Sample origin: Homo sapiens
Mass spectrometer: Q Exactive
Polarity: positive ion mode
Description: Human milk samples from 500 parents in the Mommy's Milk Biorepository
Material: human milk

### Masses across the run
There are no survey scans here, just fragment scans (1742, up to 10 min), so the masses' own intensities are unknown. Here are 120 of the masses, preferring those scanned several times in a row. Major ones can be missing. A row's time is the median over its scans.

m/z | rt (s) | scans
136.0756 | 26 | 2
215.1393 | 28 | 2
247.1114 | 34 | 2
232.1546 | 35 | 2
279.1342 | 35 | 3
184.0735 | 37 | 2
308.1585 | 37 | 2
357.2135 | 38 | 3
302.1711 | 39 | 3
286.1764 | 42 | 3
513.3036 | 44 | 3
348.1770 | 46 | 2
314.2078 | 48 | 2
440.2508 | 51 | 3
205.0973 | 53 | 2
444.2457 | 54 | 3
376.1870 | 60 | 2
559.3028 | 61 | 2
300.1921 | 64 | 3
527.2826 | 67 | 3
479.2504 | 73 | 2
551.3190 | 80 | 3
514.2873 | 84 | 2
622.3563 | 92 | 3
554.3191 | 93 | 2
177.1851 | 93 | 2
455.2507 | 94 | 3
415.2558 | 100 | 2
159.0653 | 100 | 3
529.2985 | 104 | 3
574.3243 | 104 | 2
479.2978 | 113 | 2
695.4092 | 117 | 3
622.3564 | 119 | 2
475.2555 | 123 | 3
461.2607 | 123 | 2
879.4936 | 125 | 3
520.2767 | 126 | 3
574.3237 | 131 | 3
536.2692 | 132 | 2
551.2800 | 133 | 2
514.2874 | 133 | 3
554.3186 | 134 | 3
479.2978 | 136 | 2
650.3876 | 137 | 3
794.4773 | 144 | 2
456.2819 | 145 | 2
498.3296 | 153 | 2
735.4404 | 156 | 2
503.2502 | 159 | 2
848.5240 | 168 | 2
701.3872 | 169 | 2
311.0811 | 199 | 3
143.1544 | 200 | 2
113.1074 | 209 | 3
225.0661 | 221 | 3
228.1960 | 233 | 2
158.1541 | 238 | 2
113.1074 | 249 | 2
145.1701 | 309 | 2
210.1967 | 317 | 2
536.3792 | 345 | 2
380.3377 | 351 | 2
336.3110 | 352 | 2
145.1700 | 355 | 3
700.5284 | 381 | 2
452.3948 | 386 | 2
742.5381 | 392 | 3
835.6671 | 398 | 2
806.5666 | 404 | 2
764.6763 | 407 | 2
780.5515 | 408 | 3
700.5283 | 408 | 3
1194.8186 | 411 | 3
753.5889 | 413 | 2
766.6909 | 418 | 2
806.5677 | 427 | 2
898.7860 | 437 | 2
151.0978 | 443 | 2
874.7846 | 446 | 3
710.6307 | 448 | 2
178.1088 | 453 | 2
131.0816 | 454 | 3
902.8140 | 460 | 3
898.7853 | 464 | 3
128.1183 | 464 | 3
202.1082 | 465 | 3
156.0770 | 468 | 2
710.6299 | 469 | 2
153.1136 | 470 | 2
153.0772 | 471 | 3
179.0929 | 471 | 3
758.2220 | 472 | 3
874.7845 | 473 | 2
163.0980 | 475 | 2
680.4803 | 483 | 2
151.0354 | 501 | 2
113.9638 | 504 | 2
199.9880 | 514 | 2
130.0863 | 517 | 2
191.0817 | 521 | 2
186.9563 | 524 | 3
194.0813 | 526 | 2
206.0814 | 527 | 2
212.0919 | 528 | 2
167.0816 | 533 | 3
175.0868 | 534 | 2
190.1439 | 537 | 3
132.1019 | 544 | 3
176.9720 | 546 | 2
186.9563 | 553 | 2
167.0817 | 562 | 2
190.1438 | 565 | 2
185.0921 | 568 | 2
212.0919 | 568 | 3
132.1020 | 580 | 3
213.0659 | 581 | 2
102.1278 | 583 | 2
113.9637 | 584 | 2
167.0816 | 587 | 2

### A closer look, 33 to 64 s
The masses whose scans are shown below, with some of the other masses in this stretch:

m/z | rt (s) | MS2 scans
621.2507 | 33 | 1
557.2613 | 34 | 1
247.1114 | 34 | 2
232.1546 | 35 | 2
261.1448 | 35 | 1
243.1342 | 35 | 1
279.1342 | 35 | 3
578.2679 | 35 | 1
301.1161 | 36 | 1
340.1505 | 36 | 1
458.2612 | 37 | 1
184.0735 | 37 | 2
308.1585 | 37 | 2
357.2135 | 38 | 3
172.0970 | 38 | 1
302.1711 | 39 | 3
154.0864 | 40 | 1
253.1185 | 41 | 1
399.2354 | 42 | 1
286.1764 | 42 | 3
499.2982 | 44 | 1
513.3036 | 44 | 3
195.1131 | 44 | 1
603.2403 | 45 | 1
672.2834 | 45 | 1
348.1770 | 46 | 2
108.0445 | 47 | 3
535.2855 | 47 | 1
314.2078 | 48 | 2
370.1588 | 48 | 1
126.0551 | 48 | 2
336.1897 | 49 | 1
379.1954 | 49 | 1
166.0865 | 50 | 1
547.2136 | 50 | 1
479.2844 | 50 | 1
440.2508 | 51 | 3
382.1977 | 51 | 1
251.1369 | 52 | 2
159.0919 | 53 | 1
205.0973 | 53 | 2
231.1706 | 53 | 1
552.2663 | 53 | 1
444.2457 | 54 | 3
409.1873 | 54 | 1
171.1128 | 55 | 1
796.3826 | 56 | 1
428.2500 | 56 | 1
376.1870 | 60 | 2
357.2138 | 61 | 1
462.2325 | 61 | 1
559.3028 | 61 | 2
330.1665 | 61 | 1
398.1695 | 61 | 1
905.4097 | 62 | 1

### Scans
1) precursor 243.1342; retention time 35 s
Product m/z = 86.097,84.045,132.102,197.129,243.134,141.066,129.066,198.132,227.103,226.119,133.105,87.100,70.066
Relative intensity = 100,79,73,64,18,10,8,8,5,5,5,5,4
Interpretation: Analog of Pyroglutamylvaline (CC(C)C(NC(=O)C1CCC(=O)N1)C(=O)O); mass difference +14.0157, +CH2. So [M+H]+ of C11H18N2O4. Probably one more CH2 (methylated form or homolog); the site is not known. The link is tentative.
Peaks: m/z 70.066 C4H8N+; m/z 84.045 C4H6NO+; m/z 86.097 C5H12N+; m/z 129.066 C5H9N2O2+; m/z 132.102 C6H14NO2+; m/z 197.129 C10H17N2O2+ (CH2O2 lost); m/z 243.134 precursor

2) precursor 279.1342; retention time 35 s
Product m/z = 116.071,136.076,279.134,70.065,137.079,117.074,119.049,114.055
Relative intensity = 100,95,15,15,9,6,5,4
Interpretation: tyrosyl-proline, C14H18N2O4, [M+H]+, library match (level 2). SMILES C(=O)(C(N)Cc1ccc(O)cc1)N1CCCC1C(=O)O. Compound class: Organic acids and derivatives / Carboxylic acids and derivatives.
Peaks: m/z 70.065 C4H8N+ pyrrolinium (proline/pyrrolidine immonium); m/z 114.055 C5H8NO2+ (piece *N1CCCC1C(=O)O); m/z 116.071 C5H10NO2+ (piece *N1CCCC1C(=O)O); m/z 119.049 C8H7O+; m/z 136.076 C8H10NO+ tyrosine immonium; m/z 279.134 precursor

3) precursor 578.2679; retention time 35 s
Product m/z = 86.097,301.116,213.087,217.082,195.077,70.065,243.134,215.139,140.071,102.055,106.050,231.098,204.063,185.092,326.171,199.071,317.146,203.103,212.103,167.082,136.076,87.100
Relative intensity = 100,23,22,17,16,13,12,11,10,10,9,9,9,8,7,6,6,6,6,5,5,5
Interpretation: Fragments with one fitting formula: 167.082 C8H11N2O2+, 140.071 C7H10NO2+, 136.076 C8H10NO+, 106.050 C3H8NO3+, 102.055 C4H8NO2+, 86.097 C5H12N+, 70.065 C4H8N+. Commonly read as 86.097 (leucine or isoleucine immonium), though other structures fit.

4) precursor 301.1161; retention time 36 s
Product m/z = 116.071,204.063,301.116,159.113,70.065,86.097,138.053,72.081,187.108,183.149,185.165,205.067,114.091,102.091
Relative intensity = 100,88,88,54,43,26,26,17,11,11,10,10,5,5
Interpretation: Elutes with scan 2, and together they fit one molecule, C14H18N2O4, as [M+H]+ there and [M+Na]+ here. The ion is then C14H18N2NaO4+.
Peaks: m/z 70.065 C4H8N+; m/z 72.081 C4H10N+; m/z 86.097 C5H12N+; m/z 102.091 C5H12NO+; m/z 114.091 C6H12NO+; m/z 116.071 C5H10NO2+; m/z 138.053 C5H9NNaO2+; m/z 159.113 C7H15N2O2+; m/z 187.108 C8H15N2O3+; m/z 204.063 C9H11NNaO3+ (C5H7NO lost); m/z 301.116 precursor

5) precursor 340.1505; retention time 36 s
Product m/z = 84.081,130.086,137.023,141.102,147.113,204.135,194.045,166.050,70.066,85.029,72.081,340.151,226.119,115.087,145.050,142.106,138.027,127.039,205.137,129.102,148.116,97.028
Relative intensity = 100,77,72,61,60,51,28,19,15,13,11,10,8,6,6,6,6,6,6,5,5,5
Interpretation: Likely formula C15H21N3O6 ([M+H]+, ion C15H22N3O6+). (p = 0.97). Likely class: Carboxylic acids and derivatives.
Peaks: m/z 70.066 C4H8N+; m/z 72.081 C4H10N+; m/z 84.081 C5H10N+; m/z 85.029 C4H5O2+; m/z 97.028 C5H5O2+; m/z 115.087 C5H11N2O+; m/z 127.039 C6H7O3+; m/z 129.102 C6H13N2O+; m/z 130.086 C6H12NO2+; m/z 137.023 C7H5O3+; m/z 141.102 C7H13N2O+; m/z 145.050 C6H9O4+; m/z 147.113 C6H15N2O2+; m/z 166.050 C8H8NO3+; m/z 194.045 C9H8NO4+; m/z 204.135 C8H18N3O3+; m/z 226.119 C10H16N3O3+; m/z 340.151 precursor
Candidates for C15H21N3O6 [M+H]+, with the chance of each: NC(CCCCNC(=O)CNC(=O)c1cccc(O)c1O)C(=O)O (in silico), p=19%; not listed, p=81%

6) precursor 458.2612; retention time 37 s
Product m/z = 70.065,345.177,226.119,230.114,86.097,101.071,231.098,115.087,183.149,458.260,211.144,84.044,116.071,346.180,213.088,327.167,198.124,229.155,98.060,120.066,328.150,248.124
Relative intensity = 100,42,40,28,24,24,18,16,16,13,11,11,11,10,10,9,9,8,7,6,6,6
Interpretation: Likely formula C20H35N5O7 ([M+H]+, ion C20H36N5O7+). (p = 0.98). Likely class: Polypeptides.
Peaks: m/z 70.065 C4H8N+; m/z 84.044 C4H6NO+; m/z 86.097 C5H12N+; m/z 98.060 C5H8NO+; m/z 101.071 C4H9N2O+; m/z 115.087 C5H11N2O+; m/z 116.071 C5H10NO2+; m/z 120.066 C4H10NO3+; m/z 183.149 C10H19N2O+; m/z 198.124 C9H16N3O2+; m/z 211.144 C11H19N2O2+; m/z 213.088 C9H13N2O4+; m/z 226.119 C10H16N3O3+; m/z 229.155 C11H21N2O3+; m/z 230.114 C9H16N3O4+; m/z 231.098 C9H15N2O5+; m/z 248.124 C9H18N3O5+; m/z 327.167 C14H23N4O5+; m/z 328.150 C14H22N3O6+; m/z 345.177 C14H25N4O6+; m/z 458.260 precursor

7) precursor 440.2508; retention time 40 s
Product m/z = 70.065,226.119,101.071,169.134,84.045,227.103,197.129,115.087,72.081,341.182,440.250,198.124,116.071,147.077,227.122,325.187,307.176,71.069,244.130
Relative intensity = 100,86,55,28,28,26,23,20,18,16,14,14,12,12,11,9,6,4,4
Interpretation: Likely formula C20H33N5O6 ([M+H]+, ion C20H34N5O6+). (p = 1.00).
Peaks: m/z 70.065 C4H8N+; m/z 72.081 C4H10N+; m/z 84.045 C4H6NO+; m/z 101.071 C4H9N2O+; m/z 115.087 C5H11N2O+; m/z 116.071 C5H10NO2+; m/z 147.077 C5H11N2O3+; m/z 169.134 C9H17N2O+; m/z 197.129 C10H17N2O2+; m/z 198.124 C9H16N3O2+; m/z 226.119 C10H16N3O3+; m/z 227.103 C10H15N2O4+; m/z 244.130 C10H18N3O4+; m/z 307.176 C15H23N4O3+; m/z 325.187 C15H25N4O4+; m/z 341.182 C15H25N4O5+ (C5H9NO lost); m/z 440.250 precursor
Candidates for C20H33N5O6 [M+H]+, with the chance of each: CC(C)C(N)C(=O)N1CCCC1C(=O)NC(CCC(N)=O)C(=O)N1CCCC1C(=O)O (in silico), p=20%; not listed, p=80%

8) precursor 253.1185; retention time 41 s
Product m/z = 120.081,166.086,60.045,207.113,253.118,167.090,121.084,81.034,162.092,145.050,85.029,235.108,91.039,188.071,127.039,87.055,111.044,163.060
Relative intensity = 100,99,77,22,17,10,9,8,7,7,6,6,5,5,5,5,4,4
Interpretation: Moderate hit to Ser-phe, NC(CO)C(=O)NC(Cc1ccccc1)C(=O)O; C12H16N2O4 as [M+H]+. The formula is firmer than the structure. (Carboxylic acids and derivatives).
Peaks: m/z 60.045 C2H6NO+; m/z 85.029 C4H5O2+; m/z 87.055 C3H7N2O+; m/z 120.081 C8H10N+; m/z 162.092 C10H12NO+ (C2H5NO3 lost); m/z 166.086 C9H12NO2+ (C3H5NO2 lost); m/z 207.113 C11H15N2O2+ (CH2O2 lost); m/z 235.108 C12H15N2O3+ (H2O lost); m/z 253.118 precursor

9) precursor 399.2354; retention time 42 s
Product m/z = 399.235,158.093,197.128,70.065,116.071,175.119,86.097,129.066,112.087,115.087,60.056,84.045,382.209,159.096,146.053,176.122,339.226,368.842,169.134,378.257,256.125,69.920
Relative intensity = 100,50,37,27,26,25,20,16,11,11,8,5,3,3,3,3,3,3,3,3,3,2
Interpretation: Likely formula C17H30N6O5 ([M+H]+, ion C17H31N6O5+). (p = 0.96). Likely class: Polypeptides.
Peaks: m/z 70.065 C4H8N+; m/z 84.045 C4H6NO+; m/z 86.097 C5H12N+; m/z 112.087 C5H10N3+; m/z 115.087 C5H11N2O+; m/z 116.071 C5H10NO2+; m/z 129.066 C5H9N2O2+; m/z 158.093 C6H12N3O2+; m/z 169.134 C9H17N2O+; m/z 175.119 C6H15N4O2+; m/z 197.128 C10H17N2O2+; m/z 382.209 C17H28N5O5+ (NH3 lost); m/z 399.235 precursor
Candidates for C17H30N6O5 [M+H]+, with the chance of each: CC(C)CC(NC(=O)C1CCC(=O)N1)C(=O)NC(CCCN=C(N)N)C(=O)O, p=45%; Pyroglutamylisoleucylarginine, CCC(C)C(NC(=O)C1CCC(=O)N1)C(=O)NC(CCCN=C(N)N)C(=O)O, p=12%; not listed, p=43%

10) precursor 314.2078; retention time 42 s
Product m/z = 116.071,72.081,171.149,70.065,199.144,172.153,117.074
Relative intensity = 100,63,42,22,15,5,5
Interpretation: [M+H]+ of C15H27N3O4; a weak lead is Val-Val-Pro, CC(C)C(N)C(=O)NC(C(=O)N1CCCC1C(=O)O)C(C)C or something close to it. (p = 0.61). Likely class: Carboxylic acids and derivatives.
Peaks: m/z 70.065 C4H8N+; m/z 72.081 C4H10N+; m/z 116.071 C5H10NO2+; m/z 171.149 C9H19N2O+; m/z 199.144 C10H19N2O2+

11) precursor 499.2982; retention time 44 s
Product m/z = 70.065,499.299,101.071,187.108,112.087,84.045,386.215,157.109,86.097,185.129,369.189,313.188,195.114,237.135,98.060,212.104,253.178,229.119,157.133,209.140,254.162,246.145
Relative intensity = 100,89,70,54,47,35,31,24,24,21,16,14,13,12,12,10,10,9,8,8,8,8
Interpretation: Fragments with one fitting formula: 157.133 C8H17N2O+, 157.109 C6H13N4O+, 112.087 C5H10N3+, 101.071 C4H9N2O+, 98.060 C5H8NO+, 86.097 C5H12N+, 84.045 C4H6NO+, 70.065 C4H8N+. Commonly read as 86.097 (leucine or isoleucine immonium), 84.045 (glutamate or glutamine fragment), 70.065 (proline immonium), though other structures fit.

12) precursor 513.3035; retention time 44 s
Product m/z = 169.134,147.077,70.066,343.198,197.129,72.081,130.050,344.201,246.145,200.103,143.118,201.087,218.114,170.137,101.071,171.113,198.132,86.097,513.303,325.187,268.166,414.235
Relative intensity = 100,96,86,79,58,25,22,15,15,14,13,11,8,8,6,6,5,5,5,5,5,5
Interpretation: Likely formula C23H40N6O7 ([M+H]+, ion C23H41N6O7+). (p = 0.95). Likely class: Polypeptides.
Peaks: m/z 70.066 C4H8N+; m/z 72.081 C4H10N+; m/z 86.097 C5H12N+; m/z 101.071 C4H9N2O+; m/z 130.050 C5H8NO3+; m/z 143.118 C7H15N2O+; m/z 147.077 C5H11N2O3+; m/z 169.134 C9H17N2O+; m/z 171.113 C8H15N2O2+; m/z 197.129 C10H17N2O2+; m/z 200.103 C8H14N3O3+; m/z 201.087 C8H13N2O4+; m/z 218.114 C8H16N3O4+; m/z 246.145 C10H20N3O4+; m/z 268.166 C13H22N3O3+; m/z 325.187 C15H25N4O4+; m/z 343.198 C15H27N4O5+; m/z 414.235 C18H32N5O6+ (C5H9NO lost); m/z 513.303 precursor
Candidates for C23H40N6O7 [M+H]+, with the chance of each: CC(NC(=O)C(CCC(N)=O)NC(=O)C(NC(=O)C1CCCN1C(=O)C(N)C(C)C)C(C)C)C(=O)O (in silico), p=18%; not listed, p=82%

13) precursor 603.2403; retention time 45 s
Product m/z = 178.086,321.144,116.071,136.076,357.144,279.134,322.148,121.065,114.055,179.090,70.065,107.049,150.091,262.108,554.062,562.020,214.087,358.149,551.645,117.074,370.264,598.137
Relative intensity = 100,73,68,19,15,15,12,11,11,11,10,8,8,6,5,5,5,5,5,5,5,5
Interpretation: Mass differences fit C12H20O10 to 279.134. Fragments with one fitting formula: 150.091 C9H12NO+, 136.076 C8H10NO+, 121.065 C8H9O+, 116.071 C5H10NO2+, 114.055 C5H8NO2+, 107.049 C7H7O+, 70.065 C4H8N+. Commonly read as 136.076 (tyrosine immonium), though other structures fit.

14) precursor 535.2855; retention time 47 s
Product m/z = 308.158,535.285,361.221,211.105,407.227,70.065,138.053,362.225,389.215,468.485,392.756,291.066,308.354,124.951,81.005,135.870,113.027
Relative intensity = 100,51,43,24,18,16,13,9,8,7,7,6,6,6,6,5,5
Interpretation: Appears at about the same time as scan 12, and the two masses fit one molecule, C23H40N6O7, as [M+H]+ there and [M+Na]+ here. That would make the ion C23H40N6NaO7+.
Peaks: m/z 70.065 C4H8N+; m/z 138.053 C5H9NNaO2+; m/z 211.105 C8H16N2NaO3+; m/z 308.158 C13H23N3NaO4+; m/z 361.221 C17H30N4NaO3+; m/z 389.215 C15H29N6O6+; m/z 407.227 C18H32N4NaO5+; m/z 535.285 precursor

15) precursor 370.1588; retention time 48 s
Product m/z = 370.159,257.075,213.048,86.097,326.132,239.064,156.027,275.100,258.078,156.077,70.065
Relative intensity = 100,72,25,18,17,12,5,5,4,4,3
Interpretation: [M+Na]+ of C14H25N3O7; a weak lead is Thr-Asp-Ile, CCC(C)C(NC(=O)C(CC(=O)O)NC(=O)C(N)C(C)O)C(=O)O or something close to it. (p = 0.52). Likely class: Polypeptides. This ion alone may not settle the call.
Peaks: m/z 70.065 C4H8N+; m/z 86.097 C5H12N+; m/z 156.027 C4H7NNaO4+; m/z 156.077 C6H10N3O2+; m/z 213.048 C6H10N2NaO5+; m/z 239.064 C8H12N2NaO5+; m/z 257.075 C8H14N2NaO6+; m/z 326.132 C12H21N3NaO6+ (C2H4O lost); m/z 370.159 precursor

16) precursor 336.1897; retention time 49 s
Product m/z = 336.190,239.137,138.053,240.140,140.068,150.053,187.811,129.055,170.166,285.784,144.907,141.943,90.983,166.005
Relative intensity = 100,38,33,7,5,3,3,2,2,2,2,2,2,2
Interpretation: Appears at about the same time as scan 10, and the two masses fit one molecule, C15H27N3O4, as [M+H]+ there and [M+Na]+ here. So this ion is probably C15H27N3NaO4+.
Peaks: m/z 129.055 C6H9O3+; m/z 138.053 C5H9NNaO2+; m/z 140.068 C5H11NNaO2+; m/z 150.053 C6H9NNaO2+; m/z 239.137 C10H20N2NaO3+ (C5H7NO lost); m/z 336.190 precursor
Candidates for C15H27N3O4 [M+Na]+, with the chance of each: Val-Val-Pro, CC(C)C(N)C(=O)NC(C(=O)N1CCCC1C(=O)O)C(C)C, p=44%; not listed, p=56%

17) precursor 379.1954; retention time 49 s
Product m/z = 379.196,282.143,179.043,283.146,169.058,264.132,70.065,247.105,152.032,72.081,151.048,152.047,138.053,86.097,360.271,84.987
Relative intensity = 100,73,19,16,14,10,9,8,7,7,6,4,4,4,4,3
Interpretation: Likely formula C16H28N4O5 ([M+Na]+, ion C16H28N4NaO5+). (p = 0.96). Likely class: Carboxylic acids and derivatives.
Peaks: m/z 70.065 C4H8N+; m/z 72.081 C4H10N+; m/z 86.097 C5H12N+; m/z 138.053 C5H9NNaO2+; m/z 151.048 C5H8N2NaO2+; m/z 152.032 C5H7NNaO3+; m/z 169.058 C5H10N2NaO3+; m/z 179.043 C6H8N2NaO3+; m/z 247.105 C11H16N2NaO3+; m/z 264.132 C11H19N3NaO3+; m/z 282.143 C11H21N3NaO4+ (C5H7NO lost); m/z 379.196 precursor
Candidates for C16H28N4O5 [M+Na]+, with the chance of each: Ile-Gln-Pro, CCC(C)C(N)C(=O)NC(CCC(N)=O)C(=O)N1CCCC1C(=O)O, p=13%; not listed, p=87%

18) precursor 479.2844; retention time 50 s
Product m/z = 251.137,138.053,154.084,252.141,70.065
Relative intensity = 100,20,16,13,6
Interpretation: Ion formula C22H40N4NaO6+; adduct and structure open. (p = 0.97). Likely class: Carboxylic acids and derivatives.
Peaks: m/z 70.065 C4H8N+; m/z 138.053 C5H9NNaO2+; m/z 154.084 C6H13NNaO2+; m/z 251.137 C11H20N2NaO3+

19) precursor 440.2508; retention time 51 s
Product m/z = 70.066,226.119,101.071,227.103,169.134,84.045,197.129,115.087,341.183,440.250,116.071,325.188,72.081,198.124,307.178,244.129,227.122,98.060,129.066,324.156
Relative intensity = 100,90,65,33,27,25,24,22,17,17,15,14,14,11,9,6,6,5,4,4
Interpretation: Likely formula C20H33N5O6 ([M+H]+, ion C20H34N5O6+). (p = 1.00).
Peaks: m/z 70.066 C4H8N+; m/z 72.081 C4H10N+; m/z 84.045 C4H6NO+; m/z 98.060 C5H8NO+; m/z 101.071 C4H9N2O+; m/z 115.087 C5H11N2O+; m/z 116.071 C5H10NO2+; m/z 129.066 C5H9N2O2+; m/z 169.134 C9H17N2O+; m/z 197.129 C10H17N2O2+; m/z 198.124 C9H16N3O2+; m/z 226.119 C10H16N3O3+; m/z 227.103 C10H15N2O4+; m/z 244.129 C10H18N3O4+; m/z 324.156 C15H22N3O5+; m/z 325.188 C15H25N4O4+; m/z 341.183 C15H25N4O5+ (C5H9NO lost); m/z 440.250 precursor
Candidates for C20H33N5O6 [M+H]+, with the chance of each: CC(C)C(N)C(=O)N1CCCC1C(=O)NC(CCC(N)=O)C(=O)N1CCCC1C(=O)O (in silico), p=20%; not listed, p=80%

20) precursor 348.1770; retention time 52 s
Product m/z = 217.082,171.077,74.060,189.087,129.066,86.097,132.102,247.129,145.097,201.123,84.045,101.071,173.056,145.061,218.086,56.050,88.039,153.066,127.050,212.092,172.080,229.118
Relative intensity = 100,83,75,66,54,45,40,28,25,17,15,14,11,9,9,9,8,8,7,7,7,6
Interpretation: Comes out with scan 15, and the two masses fit one molecule, C14H25N3O7, as [M+Na]+ there and [M+H]+ here. So this ion is probably C14H26N3O7+.
Peaks: m/z 56.050 C3H6N+; m/z 74.060 C3H8NO+; m/z 84.045 C4H6NO+; m/z 86.097 C5H12N+; m/z 88.039 C3H6NO2+; m/z 101.071 C4H9N2O+; m/z 127.050 C5H7N2O2+; m/z 129.066 C5H9N2O2+; m/z 132.102 C6H14NO2+; m/z 145.061 C5H9N2O3+; m/z 145.097 C6H13N2O2+; m/z 153.066 C7H9N2O2+; m/z 171.077 C7H11N2O3+; m/z 173.056 C6H9N2O4+; m/z 189.087 C7H13N2O4+; m/z 201.123 C9H17N2O3+; m/z 212.092 C10H14NO4+; m/z 217.082 C8H13N2O5+; m/z 229.118 C10H17N2O4+; m/z 247.129 C10H19N2O5+

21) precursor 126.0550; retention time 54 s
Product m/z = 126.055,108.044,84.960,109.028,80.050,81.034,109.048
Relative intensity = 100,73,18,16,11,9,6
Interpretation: Likely formula C6H7NO2 ([M+H]+, ion C6H8NO2+). (p = 0.96). Likely class: Phenols.
Peaks: m/z 80.050 C5H6N+ (CH2O2 lost); m/z 81.034 C5H5O+ (CH3NO lost); m/z 108.044 C6H6NO+ (H2O lost); m/z 109.028 C6H5O2+ (NH3 lost); m/z 126.055 precursor
Candidates for C6H7NO2 [M+H]+, with the chance of each: 4-aminobenzene-1,3-diol, Nc1ccc(O)cc1O, p=6%; 4-Aminocatechol, Nc1ccc(O)c(O)c1, p=6%; 3-aminobenzene-1,2-diol, Nc1cccc(O)c1O, p=6%; 2-aminobenzene-1,3-diol, Nc1c(O)cccc1O, p=5%; aminohydroquinone, Nc1cc(O)ccc1O, p=4%; not listed, p=73%

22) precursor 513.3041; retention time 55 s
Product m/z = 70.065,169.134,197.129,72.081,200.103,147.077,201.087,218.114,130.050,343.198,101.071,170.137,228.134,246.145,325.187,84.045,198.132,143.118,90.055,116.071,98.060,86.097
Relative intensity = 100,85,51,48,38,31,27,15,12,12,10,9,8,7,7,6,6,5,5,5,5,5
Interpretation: Likely formula C23H40N6O7 ([M+H]+, ion C23H41N6O7+). (p = 0.99). Likely class: Polypeptides.
Peaks: m/z 70.065 C4H8N+; m/z 72.081 C4H10N+; m/z 84.045 C4H6NO+; m/z 86.097 C5H12N+; m/z 90.055 C3H8NO2+; m/z 98.060 C5H8NO+; m/z 101.071 C4H9N2O+; m/z 116.071 C5H10NO2+; m/z 130.050 C5H8NO3+; m/z 143.118 C7H15N2O+; m/z 147.077 C5H11N2O3+; m/z 169.134 C9H17N2O+; m/z 197.129 C10H17N2O2+; m/z 200.103 C8H14N3O3+; m/z 201.087 C8H13N2O4+; m/z 218.114 C8H16N3O4+; m/z 228.134 C10H18N3O3+; m/z 246.145 C10H20N3O4+; m/z 325.187 C15H25N4O4+; m/z 343.198 C15H27N4O5+
Candidates for C23H40N6O7 [M+H]+, with the chance of each: CC(NC(=O)C(CCC(N)=O)NC(=O)C(NC(=O)C1CCCN1C(=O)C(N)C(C)C)C(C)C)C(=O)O (in silico), p=18%; not listed, p=82%

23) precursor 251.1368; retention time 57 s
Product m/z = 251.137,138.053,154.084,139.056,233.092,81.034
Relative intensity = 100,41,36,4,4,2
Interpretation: Likely formula C11H20N2O3 ([M+Na]+, ion C11H20N2NaO3+). (p = 0.95). Likely class: Carboxylic acids and derivatives.
Peaks: m/z 81.034 C5H5O+; m/z 138.053 C5H9NNaO2+; m/z 154.084 C6H13NNaO2+ (C5H7NO lost); m/z 251.137 precursor
Candidates for C11H20N2O3 [M+Na]+, with the chance of each: H-Ile-Pro-OH, CCC(C)C(N)C(=O)N1CCCC1C(=O)O, p=12%; Leucylproline, CC(C)CC(N)C(=O)N1CCCC1C(=O)O, p=11%; not listed, p=77%

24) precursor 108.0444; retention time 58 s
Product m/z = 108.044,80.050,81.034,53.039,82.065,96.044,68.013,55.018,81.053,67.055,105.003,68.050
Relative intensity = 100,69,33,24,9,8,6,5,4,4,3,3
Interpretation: Ion formula C6H6NO+; adduct and structure open. (p = 0.99).
Peaks: m/z 53.039 C4H5+ (C2HNO lost); m/z 55.018 C3H3O+ (C3H3N lost); m/z 68.013 C3H2NO+ (C3H4 lost); m/z 80.050 C5H6N+ (CO lost); m/z 81.034 C5H5O+ (HCN lost); m/z 108.044 precursor
Candidates, with the chance of each: 3-amino-4-hydroxycyclohexa-2,5-dien-1-one, NC1=CC(=O)C=CC1O as [M+H-H2O]+, p=9%; Pyridine-3-carbaldehyde, O=Cc1cccnc1 as [M+H]+, p=5%; not listed, p=86%

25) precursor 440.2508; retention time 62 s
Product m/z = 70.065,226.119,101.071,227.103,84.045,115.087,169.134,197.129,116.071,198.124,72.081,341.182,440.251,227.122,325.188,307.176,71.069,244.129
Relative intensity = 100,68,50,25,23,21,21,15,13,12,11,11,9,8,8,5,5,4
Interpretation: Likely formula C20H33N5O6 ([M+H]+, ion C20H34N5O6+). (p = 1.00).
Peaks: m/z 70.065 C4H8N+; m/z 72.081 C4H10N+; m/z 84.045 C4H6NO+; m/z 101.071 C4H9N2O+; m/z 115.087 C5H11N2O+; m/z 116.071 C5H10NO2+; m/z 169.134 C9H17N2O+; m/z 197.129 C10H17N2O2+; m/z 198.124 C9H16N3O2+; m/z 226.119 C10H16N3O3+; m/z 227.103 C10H15N2O4+; m/z 244.129 C10H18N3O4+; m/z 307.176 C15H23N4O3+; m/z 325.188 C15H25N4O4+; m/z 341.182 C15H25N4O5+ (C5H9NO lost); m/z 440.251 precursor
Candidates for C20H33N5O6 [M+H]+, with the chance of each: CC(C)C(N)C(=O)N1CCCC1C(=O)NC(CCC(N)=O)C(=O)N1CCCC1C(=O)O (in silico), p=20%; not listed, p=80%

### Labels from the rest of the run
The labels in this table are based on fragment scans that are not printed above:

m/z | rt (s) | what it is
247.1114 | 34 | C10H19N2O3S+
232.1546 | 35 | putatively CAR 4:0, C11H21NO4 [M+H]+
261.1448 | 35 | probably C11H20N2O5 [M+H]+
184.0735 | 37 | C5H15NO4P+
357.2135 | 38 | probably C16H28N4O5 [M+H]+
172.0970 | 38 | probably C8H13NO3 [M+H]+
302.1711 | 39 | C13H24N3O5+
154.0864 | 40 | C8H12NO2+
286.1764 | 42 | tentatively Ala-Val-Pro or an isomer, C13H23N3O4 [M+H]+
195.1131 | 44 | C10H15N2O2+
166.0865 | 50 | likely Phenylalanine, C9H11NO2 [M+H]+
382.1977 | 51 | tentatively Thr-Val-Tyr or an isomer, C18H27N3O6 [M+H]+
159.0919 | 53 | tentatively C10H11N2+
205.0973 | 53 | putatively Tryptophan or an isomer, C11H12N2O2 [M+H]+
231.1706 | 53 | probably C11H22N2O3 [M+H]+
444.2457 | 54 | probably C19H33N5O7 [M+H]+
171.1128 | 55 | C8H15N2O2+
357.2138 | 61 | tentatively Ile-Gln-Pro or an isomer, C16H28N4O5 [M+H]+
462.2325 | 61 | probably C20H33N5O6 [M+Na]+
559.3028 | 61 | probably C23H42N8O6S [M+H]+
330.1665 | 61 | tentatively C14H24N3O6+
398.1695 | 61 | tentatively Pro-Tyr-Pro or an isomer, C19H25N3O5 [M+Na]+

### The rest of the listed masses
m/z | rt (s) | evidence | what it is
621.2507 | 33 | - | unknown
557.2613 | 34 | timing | probably [2M+H]+ of the molecule that gives 279.1342 (putatively tyrosyl-proline)
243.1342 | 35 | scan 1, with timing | probably [M+H-H2O]+ of the molecule that gives 261.1448 (C11H20N2O5)
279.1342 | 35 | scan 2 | putatively tyrosyl-proline, C14H18N2O4 [M+H]+
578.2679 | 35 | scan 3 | unknown
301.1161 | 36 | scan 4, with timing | probably [M+Na]+ of the molecule that gives 279.1342 (putatively tyrosyl-proline)
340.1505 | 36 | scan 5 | probably C15H21N3O6 [M+H]+
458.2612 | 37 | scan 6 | probably C20H35N5O7 [M+H]+
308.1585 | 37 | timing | probably [M+Na]+ of the molecule that gives 286.1764 (tentatively Ala-Val-Pro or an isomer)
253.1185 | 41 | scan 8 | tentatively Ser-phe or an isomer, C12H16N2O4 [M+H]+
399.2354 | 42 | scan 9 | probably C17H30N6O5 [M+H]+
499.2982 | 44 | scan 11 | unknown
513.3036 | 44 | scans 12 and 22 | probably C23H40N6O7 [M+H]+
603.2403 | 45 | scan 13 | unknown
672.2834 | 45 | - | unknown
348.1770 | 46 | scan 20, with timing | probably [M+H]+ of the molecule that gives 370.1588 (tentatively Thr-Asp-Ile or an isomer)
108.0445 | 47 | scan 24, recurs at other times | C6H6NO+ (perhaps background, or a peak's tail)
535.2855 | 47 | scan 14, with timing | probably [M+Na]+ of the molecule that gives 513.3036 (C23H40N6O7)
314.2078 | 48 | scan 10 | tentatively Val-Val-Pro or an isomer, C15H27N3O4 [M+H]+
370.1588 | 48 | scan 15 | tentatively Thr-Asp-Ile or an isomer, C14H25N3O7 [M+Na]+
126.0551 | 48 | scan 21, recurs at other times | probably C6H7NO2 [M+H]+ (perhaps background, or a peak's tail)
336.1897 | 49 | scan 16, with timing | probably [M+Na]+ of the molecule that gives 314.2078 (tentatively Val-Val-Pro or an isomer)
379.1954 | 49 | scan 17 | probably C16H28N4O5 [M+Na]+
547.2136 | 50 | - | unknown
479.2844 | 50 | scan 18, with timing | probably [2M+Na]+ of the molecule that gives 251.1369 (C11H20N2O3)
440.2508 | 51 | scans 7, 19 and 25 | probably C20H33N5O6 [M+H]+
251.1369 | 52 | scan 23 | probably C11H20N2O3 [M+Na]+
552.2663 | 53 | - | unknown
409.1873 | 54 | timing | probably [2M+H]+ of the molecule that gives 205.0973 (putatively Tryptophan or an isomer)
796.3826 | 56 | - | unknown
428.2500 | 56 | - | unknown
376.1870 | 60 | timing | probably [M+H]+ of the molecule that gives 398.1695 (tentatively Pro-Tyr-Pro or an isomer)
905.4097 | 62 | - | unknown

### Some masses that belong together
- At 35 s, 2 masses probably come from one molecule, C11H20N2O5: 261.1448 [M+H]+ and 243.1342 [M+H-H2O]+.
- At 35 s, 3 masses probably come from one molecule, putatively tyrosyl-proline (C14H18N2O4): 279.1342 [M+H]+, 301.1161 [M+Na]+ and 557.2613 [2M+H]+.
- At 42 s, 2 masses probably come from one molecule, tentatively Ala-Val-Pro or an isomer (C13H23N3O4): 286.1764 [M+H]+ and 308.1585 [M+Na]+.
- At 44 s, 2 masses probably come from one molecule, C23H40N6O7: 513.3036 [M+H]+ and 535.2855 [M+Na]+.
- At 48 s, 2 masses probably come from one molecule, tentatively Val-Val-Pro or an isomer (C15H27N3O4): 314.2078 [M+H]+ and 336.1897 [M+Na]+.
- At 48 s, 2 masses probably come from one molecule, tentatively Thr-Asp-Ile or an isomer (C14H25N3O7): 370.1588 [M+Na]+ and 348.1770 [M+H]+.
- At 52 s, 2 masses probably come from one molecule, C11H20N2O3: 251.1369 [M+Na]+ and 479.2844 [2M+Na]+.
- At 53 s, 2 masses probably come from one molecule, putatively Tryptophan or an isomer (C11H12N2O2): 205.0973 [M+H]+ and 409.1873 [2M+H]+.
- At 61 s, 2 masses probably come from one molecule, tentatively Pro-Tyr-Pro or an isomer (C19H25N3O5): 398.1695 [M+Na]+ and 376.1870 [M+H]+.